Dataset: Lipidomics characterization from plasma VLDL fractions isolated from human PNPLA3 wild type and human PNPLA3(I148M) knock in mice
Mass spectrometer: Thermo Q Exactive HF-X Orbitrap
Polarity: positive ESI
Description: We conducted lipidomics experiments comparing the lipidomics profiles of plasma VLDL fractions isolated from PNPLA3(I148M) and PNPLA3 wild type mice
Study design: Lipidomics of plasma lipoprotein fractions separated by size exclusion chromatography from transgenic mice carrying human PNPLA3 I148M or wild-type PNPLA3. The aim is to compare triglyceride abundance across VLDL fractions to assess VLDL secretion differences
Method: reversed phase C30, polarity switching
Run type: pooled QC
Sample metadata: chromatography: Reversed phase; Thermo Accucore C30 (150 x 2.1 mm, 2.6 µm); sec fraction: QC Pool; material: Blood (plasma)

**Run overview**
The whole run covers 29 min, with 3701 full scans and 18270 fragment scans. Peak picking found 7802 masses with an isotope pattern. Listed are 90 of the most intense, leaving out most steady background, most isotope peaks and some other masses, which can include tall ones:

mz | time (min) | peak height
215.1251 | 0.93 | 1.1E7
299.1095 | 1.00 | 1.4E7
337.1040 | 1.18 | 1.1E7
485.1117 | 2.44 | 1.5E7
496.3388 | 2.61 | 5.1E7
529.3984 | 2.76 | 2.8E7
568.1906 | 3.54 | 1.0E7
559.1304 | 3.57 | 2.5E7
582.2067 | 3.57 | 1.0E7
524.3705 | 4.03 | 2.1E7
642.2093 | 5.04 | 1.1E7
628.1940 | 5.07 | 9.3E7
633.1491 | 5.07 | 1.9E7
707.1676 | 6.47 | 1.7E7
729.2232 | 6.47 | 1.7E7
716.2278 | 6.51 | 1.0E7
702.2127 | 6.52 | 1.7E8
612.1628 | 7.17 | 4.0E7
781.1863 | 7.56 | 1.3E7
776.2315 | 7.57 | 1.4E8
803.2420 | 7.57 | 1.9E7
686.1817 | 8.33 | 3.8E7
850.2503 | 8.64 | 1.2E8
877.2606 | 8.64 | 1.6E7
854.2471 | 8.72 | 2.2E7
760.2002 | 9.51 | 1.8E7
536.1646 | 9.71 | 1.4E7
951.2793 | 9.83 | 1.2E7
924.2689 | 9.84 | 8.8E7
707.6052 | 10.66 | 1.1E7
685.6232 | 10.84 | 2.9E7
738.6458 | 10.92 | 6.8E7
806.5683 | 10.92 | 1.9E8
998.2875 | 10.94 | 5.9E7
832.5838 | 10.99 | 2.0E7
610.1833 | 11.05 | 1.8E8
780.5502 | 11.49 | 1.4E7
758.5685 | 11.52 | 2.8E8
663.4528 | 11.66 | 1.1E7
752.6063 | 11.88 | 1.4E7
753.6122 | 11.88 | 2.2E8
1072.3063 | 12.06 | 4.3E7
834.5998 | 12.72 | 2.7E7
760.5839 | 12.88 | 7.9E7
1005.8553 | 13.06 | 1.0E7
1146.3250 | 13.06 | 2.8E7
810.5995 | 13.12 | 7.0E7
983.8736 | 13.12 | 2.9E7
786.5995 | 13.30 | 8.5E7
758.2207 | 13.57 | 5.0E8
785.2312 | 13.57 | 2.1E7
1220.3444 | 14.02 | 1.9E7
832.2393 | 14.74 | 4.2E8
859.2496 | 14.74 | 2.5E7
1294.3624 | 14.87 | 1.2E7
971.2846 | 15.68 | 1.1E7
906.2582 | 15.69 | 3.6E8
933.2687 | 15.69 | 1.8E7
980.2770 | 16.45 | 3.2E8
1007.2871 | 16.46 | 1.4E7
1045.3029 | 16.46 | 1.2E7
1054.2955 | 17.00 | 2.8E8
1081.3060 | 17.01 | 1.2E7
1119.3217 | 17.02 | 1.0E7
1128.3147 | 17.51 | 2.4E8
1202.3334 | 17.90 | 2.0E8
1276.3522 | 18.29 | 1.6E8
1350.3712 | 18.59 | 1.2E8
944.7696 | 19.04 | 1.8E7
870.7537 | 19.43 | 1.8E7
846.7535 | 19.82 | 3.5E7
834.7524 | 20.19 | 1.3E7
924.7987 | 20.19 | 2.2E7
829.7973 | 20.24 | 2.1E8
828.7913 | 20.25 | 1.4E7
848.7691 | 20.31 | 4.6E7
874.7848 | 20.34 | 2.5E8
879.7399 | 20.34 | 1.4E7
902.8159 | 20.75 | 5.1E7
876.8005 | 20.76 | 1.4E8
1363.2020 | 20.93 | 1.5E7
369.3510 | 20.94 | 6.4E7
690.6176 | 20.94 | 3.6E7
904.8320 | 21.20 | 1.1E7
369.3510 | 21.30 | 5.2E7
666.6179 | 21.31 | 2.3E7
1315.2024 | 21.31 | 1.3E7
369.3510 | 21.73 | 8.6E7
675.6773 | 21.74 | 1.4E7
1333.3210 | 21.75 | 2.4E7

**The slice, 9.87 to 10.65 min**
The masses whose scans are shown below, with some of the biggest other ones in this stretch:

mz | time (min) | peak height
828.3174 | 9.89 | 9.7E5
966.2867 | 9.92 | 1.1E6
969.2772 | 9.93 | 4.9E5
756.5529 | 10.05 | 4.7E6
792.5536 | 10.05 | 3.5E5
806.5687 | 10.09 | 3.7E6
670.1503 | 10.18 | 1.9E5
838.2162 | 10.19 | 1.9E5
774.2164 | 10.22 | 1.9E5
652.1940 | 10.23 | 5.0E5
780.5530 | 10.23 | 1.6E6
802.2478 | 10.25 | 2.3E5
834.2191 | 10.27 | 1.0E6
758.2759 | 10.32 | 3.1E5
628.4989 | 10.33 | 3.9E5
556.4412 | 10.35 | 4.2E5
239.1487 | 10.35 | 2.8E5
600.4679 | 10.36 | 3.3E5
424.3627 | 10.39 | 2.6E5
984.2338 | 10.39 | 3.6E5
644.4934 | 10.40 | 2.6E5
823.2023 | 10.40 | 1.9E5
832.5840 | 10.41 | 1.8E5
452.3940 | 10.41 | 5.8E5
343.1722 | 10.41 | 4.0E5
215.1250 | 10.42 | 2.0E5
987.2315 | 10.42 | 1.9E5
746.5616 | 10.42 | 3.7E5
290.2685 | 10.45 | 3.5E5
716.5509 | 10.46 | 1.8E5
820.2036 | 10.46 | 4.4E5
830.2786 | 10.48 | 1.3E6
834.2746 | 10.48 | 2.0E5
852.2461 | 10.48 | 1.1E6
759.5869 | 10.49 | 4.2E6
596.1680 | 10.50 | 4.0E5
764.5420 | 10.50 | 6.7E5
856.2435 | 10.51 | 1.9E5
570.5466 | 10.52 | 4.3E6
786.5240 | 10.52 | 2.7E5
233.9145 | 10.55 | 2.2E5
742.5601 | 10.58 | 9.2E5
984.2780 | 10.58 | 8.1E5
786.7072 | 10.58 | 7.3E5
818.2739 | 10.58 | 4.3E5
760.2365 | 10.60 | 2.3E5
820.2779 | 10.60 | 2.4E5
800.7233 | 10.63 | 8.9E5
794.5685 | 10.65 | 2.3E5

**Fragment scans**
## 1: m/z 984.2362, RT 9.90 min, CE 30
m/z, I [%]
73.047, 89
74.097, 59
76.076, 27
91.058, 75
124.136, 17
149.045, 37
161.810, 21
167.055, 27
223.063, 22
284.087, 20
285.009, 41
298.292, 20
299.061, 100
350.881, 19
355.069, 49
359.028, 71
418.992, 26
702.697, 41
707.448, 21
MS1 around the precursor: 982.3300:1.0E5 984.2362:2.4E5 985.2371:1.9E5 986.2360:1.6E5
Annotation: Reads as siloxane background ion. Estimated probability 0.95.

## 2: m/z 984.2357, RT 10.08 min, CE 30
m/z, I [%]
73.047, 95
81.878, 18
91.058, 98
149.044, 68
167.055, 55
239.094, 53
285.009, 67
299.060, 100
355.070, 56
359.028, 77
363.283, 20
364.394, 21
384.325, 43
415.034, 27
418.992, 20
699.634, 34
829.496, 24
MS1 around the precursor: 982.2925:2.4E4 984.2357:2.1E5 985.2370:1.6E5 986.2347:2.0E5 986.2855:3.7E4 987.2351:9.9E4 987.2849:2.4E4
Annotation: Reads as siloxane background ion. Estimated probability 0.95.

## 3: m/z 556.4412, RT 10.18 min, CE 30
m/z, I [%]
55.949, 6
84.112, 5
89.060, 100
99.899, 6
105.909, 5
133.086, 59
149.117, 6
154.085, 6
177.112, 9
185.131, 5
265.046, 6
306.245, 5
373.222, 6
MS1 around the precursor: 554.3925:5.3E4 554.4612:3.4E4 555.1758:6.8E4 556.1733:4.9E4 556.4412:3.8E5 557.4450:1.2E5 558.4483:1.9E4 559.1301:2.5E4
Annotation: [M+NH4]+ of C28H58O9; a weak lead is Octaethylene glycol monododecyl ether, CCCCCCCCCCCCOCCOCCOCCOCCOCCOCCOCCOCCO or something close to it. Estimated probability 0.52. Class: Organooxygen compounds.
Annotated peaks:
89.060 C4H9O2+
133.086 C6H13O3+
149.117 C7H17O3+
177.112 C8H17O4+
Candidates for C28H58O9 [M+NH4]+, with the chance of each:
Octaethylene glycol monododecyl ether, CCCCCCCCCCCCOCCOCCOCCOCCOCCOCCOCCOCCO 44%
none of these 56%

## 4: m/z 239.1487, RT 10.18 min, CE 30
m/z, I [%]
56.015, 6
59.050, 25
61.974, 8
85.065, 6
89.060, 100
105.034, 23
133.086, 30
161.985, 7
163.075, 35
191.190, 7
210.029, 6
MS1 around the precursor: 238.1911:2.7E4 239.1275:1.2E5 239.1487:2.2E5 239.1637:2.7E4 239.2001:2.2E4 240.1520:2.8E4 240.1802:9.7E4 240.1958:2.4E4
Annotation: Ion formula C10H23O6+; adduct and structure open. Possibly formed in the source. Estimated probability 1.00.
Annotated peaks:
59.050 C3H7O+
85.065 C5H9O+
89.060 C4H9O2+
105.034 C7H5O+
133.086 C6H13O3+

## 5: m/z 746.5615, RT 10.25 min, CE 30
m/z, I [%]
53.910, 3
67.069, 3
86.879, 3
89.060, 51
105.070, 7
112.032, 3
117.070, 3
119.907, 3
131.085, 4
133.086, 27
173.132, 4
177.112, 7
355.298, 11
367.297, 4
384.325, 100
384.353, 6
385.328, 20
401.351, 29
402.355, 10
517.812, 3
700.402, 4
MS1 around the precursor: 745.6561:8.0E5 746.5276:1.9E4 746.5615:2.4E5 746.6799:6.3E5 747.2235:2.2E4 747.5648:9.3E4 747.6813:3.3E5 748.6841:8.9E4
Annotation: Best ion formula, uncertain: C37H80NO13+. The call may need more than this one scan. The spectrum may be mixed.

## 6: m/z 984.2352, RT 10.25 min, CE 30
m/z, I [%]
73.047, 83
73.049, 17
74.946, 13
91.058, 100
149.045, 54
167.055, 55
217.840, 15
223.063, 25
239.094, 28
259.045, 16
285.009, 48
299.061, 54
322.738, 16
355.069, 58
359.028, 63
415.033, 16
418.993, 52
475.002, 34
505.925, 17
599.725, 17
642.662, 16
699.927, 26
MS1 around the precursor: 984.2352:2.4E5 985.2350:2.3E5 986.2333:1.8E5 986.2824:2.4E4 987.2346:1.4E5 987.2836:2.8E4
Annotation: Reads as siloxane background ion. Estimated probability 0.95.

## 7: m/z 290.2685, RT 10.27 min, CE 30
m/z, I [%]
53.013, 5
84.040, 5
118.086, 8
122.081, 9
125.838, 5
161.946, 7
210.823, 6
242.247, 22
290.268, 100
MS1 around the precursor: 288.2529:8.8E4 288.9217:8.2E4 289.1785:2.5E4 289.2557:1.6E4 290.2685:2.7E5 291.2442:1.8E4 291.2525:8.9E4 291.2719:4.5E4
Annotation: Best ion formula, uncertain: C16H36NO3+. Estimated probability 0.82.
Annotated peaks:
118.086 C5H12NO2+
122.081 C4H12NO3+
242.247 C15H32NO+ (loss of CH4O2)
290.268 C16H36NO3+ (precursor)

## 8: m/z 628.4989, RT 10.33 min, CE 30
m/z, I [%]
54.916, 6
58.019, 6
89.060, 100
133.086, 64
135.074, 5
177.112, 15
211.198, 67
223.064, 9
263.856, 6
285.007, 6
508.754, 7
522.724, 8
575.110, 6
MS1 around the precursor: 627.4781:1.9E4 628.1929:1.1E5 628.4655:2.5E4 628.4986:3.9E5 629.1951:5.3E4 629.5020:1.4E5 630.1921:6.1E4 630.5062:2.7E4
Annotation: [M+NH4]+ of C32H66O10; a weak lead is CCCCCCCCCCCCCCOCCOCCOCCOCCOCCOCCOCCOCCOCCO or something close to it. Estimated probability 0.51.
Annotated peaks:
89.060 C4H9O2+
133.086 C6H13O3+
177.112 C8H17O4+
Candidates for C32H66O10 [M+NH4]+, with the chance of each:
CCCCCCCCCCCCCCOCCOCCOCCOCCOCCOCCOCCOCCOCCO 36%
none of these 64%

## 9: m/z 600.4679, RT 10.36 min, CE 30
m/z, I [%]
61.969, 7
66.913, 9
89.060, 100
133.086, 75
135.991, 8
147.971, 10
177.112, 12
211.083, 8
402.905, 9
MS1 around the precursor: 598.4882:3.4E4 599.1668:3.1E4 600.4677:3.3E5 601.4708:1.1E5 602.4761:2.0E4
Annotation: Polidocanol, CCCCCCCCCCCCOCCOCCOCCOCCOCCOCCOCCOCCOCCO or a close isomer (C30H62O10, [M+NH4]+). Estimated probability 0.95.
Annotated peaks:
89.060 C4H9O2+
133.086 C6H13O3+
177.112 C8H17O4+
Candidates for C30H62O10 [M+NH4]+, with the chance of each:
Polidocanol, CCCCCCCCCCCCOCCOCCOCCOCCOCCOCCOCCOCCOCCO 43%
none of these 57%

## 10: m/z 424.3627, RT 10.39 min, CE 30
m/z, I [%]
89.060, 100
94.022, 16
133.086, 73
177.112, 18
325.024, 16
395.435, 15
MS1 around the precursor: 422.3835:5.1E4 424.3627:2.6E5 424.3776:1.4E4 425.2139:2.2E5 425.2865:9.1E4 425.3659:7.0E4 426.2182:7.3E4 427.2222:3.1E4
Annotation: Likely Laureth-5, CCCCCCCCCCCCOCCOCCOCCOCCOCCO or a close isomer (C22H46O6, [M+NH4]+). Estimated probability 0.85.
Candidates for C22H46O6 [M+NH4]+, with the chance of each:
Laureth-5, CCCCCCCCCCCCOCCOCCOCCOCCOCCO 33%
CCCCCCCCCCC(C)OCCOCCOCCOCCOCCO 6%
none of these 61%

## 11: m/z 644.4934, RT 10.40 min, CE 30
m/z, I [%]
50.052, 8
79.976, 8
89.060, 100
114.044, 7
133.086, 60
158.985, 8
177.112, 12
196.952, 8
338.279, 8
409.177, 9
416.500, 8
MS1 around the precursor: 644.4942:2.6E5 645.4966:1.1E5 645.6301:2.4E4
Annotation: Likely formula C32H66O11 ([M+NH4]+, ion C32H70NO11+). This scan alone may not settle the call. Estimated probability 0.84.
Annotated peaks:
89.060 C4H9O2+
133.086 C6H13O3+
177.112 C8H17O4+
Candidates for C32H66O11 [M+NH4]+, with the chance of each:
CCCCCCCCCCCCOCCOCCOCCOCCOCCOCCOCCOCCOCCOCCO 30%
CC(C)CC(C)CC(CC(C)C)OCCOCCOCCOCCOCCOCCOCCOCCOCCOCCO 5%
CCCCCCCCCCC(C)OCCOCCOCCOCCOCCOCCOCCOCCOCCOCCO (in silico) 3%
none of these 62%

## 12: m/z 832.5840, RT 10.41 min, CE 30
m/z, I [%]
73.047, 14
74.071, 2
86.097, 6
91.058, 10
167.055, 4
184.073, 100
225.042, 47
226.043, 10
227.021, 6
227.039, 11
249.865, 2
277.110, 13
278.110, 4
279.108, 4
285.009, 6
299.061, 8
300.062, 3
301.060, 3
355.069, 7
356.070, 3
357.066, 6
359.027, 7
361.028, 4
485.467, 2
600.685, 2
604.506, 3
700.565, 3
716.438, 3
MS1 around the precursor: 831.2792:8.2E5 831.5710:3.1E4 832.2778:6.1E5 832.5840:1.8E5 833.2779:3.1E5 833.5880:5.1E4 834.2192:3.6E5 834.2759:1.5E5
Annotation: Probably PC 40:7, C48H82NO8P, as [M+H]+. Estimated probability 0.74. The spectrum may be mixed.
Annotated peaks:
86.097 C5H12N+
184.073 C5H15NO4P+
225.042 C13H7NO3+•
277.110 C18H15NO2+•

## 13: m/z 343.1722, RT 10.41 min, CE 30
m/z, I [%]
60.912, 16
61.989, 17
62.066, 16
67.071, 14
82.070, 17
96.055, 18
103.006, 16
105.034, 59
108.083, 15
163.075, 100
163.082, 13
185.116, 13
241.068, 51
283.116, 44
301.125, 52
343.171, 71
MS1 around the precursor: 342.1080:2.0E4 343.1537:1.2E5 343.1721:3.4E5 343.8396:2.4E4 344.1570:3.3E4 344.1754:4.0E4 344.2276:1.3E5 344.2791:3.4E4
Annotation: Neutral losses: C3H6 to 301.125. Ranked ion formulas (unconfirmed): C21H27O2S+ 0.43; C15H28NaO7+ 0.39. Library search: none.

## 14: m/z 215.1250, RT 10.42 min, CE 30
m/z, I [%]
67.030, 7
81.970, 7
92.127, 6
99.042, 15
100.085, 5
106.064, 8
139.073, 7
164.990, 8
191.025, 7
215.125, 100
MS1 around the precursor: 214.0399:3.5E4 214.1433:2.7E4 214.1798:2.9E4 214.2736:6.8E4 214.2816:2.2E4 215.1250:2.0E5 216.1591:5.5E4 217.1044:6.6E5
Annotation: Best ion formula, uncertain: C9H20NaO4+. This scan alone may not settle the call.

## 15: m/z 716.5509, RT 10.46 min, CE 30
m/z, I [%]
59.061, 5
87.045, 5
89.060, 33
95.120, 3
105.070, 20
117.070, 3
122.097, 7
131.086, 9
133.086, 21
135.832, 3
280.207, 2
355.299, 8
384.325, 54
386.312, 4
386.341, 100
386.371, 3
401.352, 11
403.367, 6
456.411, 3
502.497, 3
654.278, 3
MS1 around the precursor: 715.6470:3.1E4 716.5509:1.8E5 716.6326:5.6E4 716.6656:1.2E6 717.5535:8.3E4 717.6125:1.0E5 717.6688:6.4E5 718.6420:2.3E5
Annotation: Best ion formula, uncertain: C36H78NO12+. This scan alone may not settle the call. Estimated probability 0.73. The spectrum may be mixed.
Annotated peaks:
87.045 C4H7O2+
89.060 C4H9O2+
105.070 C8H9+
131.086 C10H11+
133.086 C6H13O3+
384.325 C26H42NO+

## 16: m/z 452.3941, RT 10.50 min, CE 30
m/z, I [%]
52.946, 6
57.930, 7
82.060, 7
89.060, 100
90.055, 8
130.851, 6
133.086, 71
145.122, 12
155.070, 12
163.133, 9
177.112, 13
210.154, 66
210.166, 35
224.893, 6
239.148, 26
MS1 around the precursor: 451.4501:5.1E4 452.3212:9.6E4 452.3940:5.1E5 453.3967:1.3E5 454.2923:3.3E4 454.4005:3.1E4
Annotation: Likely formula C24H50O6 ([M+NH4]+, ion C24H54NO6+). Estimated probability 0.72.
Annotated peaks:
145.122 C8H17O2+
155.070 C8H11O3+
163.133 C8H19O3+
239.148 C10H23O6+
Candidates for C24H50O6 [M+NH4]+, with the chance of each:
CCCCCCCCCCCCCCOCCOCCOCCOCCOCCO 39%
CCCCCCCCCCOCCOCCOCCOCCOCCOCCCC 11%
none of these 50%

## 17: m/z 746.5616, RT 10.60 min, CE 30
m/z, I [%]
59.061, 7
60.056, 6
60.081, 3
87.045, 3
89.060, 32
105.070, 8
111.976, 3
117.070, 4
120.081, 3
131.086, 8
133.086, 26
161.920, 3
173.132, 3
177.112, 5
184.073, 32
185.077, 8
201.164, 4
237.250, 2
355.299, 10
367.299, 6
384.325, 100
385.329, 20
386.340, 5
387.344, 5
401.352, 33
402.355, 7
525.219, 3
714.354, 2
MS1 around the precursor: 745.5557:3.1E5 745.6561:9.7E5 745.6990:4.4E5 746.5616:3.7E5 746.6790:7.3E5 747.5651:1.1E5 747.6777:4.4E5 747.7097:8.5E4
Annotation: By mass alone: 133.086 C6H13O3+, 131.086 C10H11+, 105.070 C8H9+, 89.060 C4H9O2+. Commonly read as 133.086 (polyethylene glycol unit), 89.060 (polyethylene glycol unit), though other structures fit. No formula scored well. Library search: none. The spectrum may be mixed.

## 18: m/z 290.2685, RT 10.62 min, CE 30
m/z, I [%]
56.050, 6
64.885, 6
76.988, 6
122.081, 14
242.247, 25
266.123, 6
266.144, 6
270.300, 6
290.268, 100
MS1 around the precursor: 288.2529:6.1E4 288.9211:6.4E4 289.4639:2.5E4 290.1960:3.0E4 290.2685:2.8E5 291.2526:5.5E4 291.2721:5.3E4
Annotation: Ion formula C16H36NO3+; adduct and structure open. This scan alone may not settle the call.

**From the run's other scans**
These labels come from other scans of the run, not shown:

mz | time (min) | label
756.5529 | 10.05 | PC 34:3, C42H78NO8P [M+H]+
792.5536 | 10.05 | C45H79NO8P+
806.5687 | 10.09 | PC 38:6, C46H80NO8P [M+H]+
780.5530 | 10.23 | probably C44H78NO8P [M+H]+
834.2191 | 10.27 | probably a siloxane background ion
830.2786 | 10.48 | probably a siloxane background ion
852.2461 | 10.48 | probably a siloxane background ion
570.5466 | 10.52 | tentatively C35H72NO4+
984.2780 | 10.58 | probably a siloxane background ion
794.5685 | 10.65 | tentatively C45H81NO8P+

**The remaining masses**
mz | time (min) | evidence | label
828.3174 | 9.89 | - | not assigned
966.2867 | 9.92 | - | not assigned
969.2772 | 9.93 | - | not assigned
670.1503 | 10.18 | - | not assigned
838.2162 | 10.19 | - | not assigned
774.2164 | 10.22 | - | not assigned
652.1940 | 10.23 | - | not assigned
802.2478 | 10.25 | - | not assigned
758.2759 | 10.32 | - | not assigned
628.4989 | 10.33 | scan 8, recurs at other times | tentatively CCCCCCCCCCCCCCOCCOCCOCCOCCOCCOCCOCCOCCOCCO or an isomer, C32H66O10 [M+NH4]+, usually a lab contaminant (perhaps background, or a peak's tail)
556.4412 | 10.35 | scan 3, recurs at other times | tentatively Octaethylene glycol monododecyl ether or an isomer, C28H58O9 [M+NH4]+, usually a lab contaminant (perhaps background, or a peak's tail)
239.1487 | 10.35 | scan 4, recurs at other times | C10H23O6+ (perhaps background, or a peak's tail)
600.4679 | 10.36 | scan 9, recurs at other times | Polidocanol or an isomer, C30H62O10 [M+NH4]+, usually a lab contaminant (perhaps background, or a peak's tail)
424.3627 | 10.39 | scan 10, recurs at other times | likely Laureth-5 or an isomer, C22H46O6 [M+NH4]+, usually a lab contaminant (perhaps background, or a peak's tail)
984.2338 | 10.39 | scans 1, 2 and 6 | probably a siloxane background ion
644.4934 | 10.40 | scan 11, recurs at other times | probably C32H66O11 [M+NH4]+ (perhaps background, or a peak's tail)
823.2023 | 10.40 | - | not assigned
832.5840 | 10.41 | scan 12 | likely PC 40:7, C48H82NO8P [M+H]+ (the spectrum may be mixed)
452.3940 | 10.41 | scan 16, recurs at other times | probably C24H50O6 [M+NH4]+ (perhaps background, or a peak's tail)
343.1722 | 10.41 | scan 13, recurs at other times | not assigned (perhaps background, or a peak's tail)
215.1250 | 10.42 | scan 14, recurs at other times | tentatively C9H20NaO4+ (perhaps background, or a peak's tail)
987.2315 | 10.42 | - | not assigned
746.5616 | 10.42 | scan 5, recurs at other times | tentatively C37H80NO13+ (the spectrum may be mixed) (perhaps background, or a peak's tail)
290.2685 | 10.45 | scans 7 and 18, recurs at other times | tentatively C16H36NO3+ (perhaps background, or a peak's tail)
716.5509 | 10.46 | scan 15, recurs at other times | tentatively C36H78NO12+ (the spectrum may be mixed) (perhaps background, or a peak's tail)
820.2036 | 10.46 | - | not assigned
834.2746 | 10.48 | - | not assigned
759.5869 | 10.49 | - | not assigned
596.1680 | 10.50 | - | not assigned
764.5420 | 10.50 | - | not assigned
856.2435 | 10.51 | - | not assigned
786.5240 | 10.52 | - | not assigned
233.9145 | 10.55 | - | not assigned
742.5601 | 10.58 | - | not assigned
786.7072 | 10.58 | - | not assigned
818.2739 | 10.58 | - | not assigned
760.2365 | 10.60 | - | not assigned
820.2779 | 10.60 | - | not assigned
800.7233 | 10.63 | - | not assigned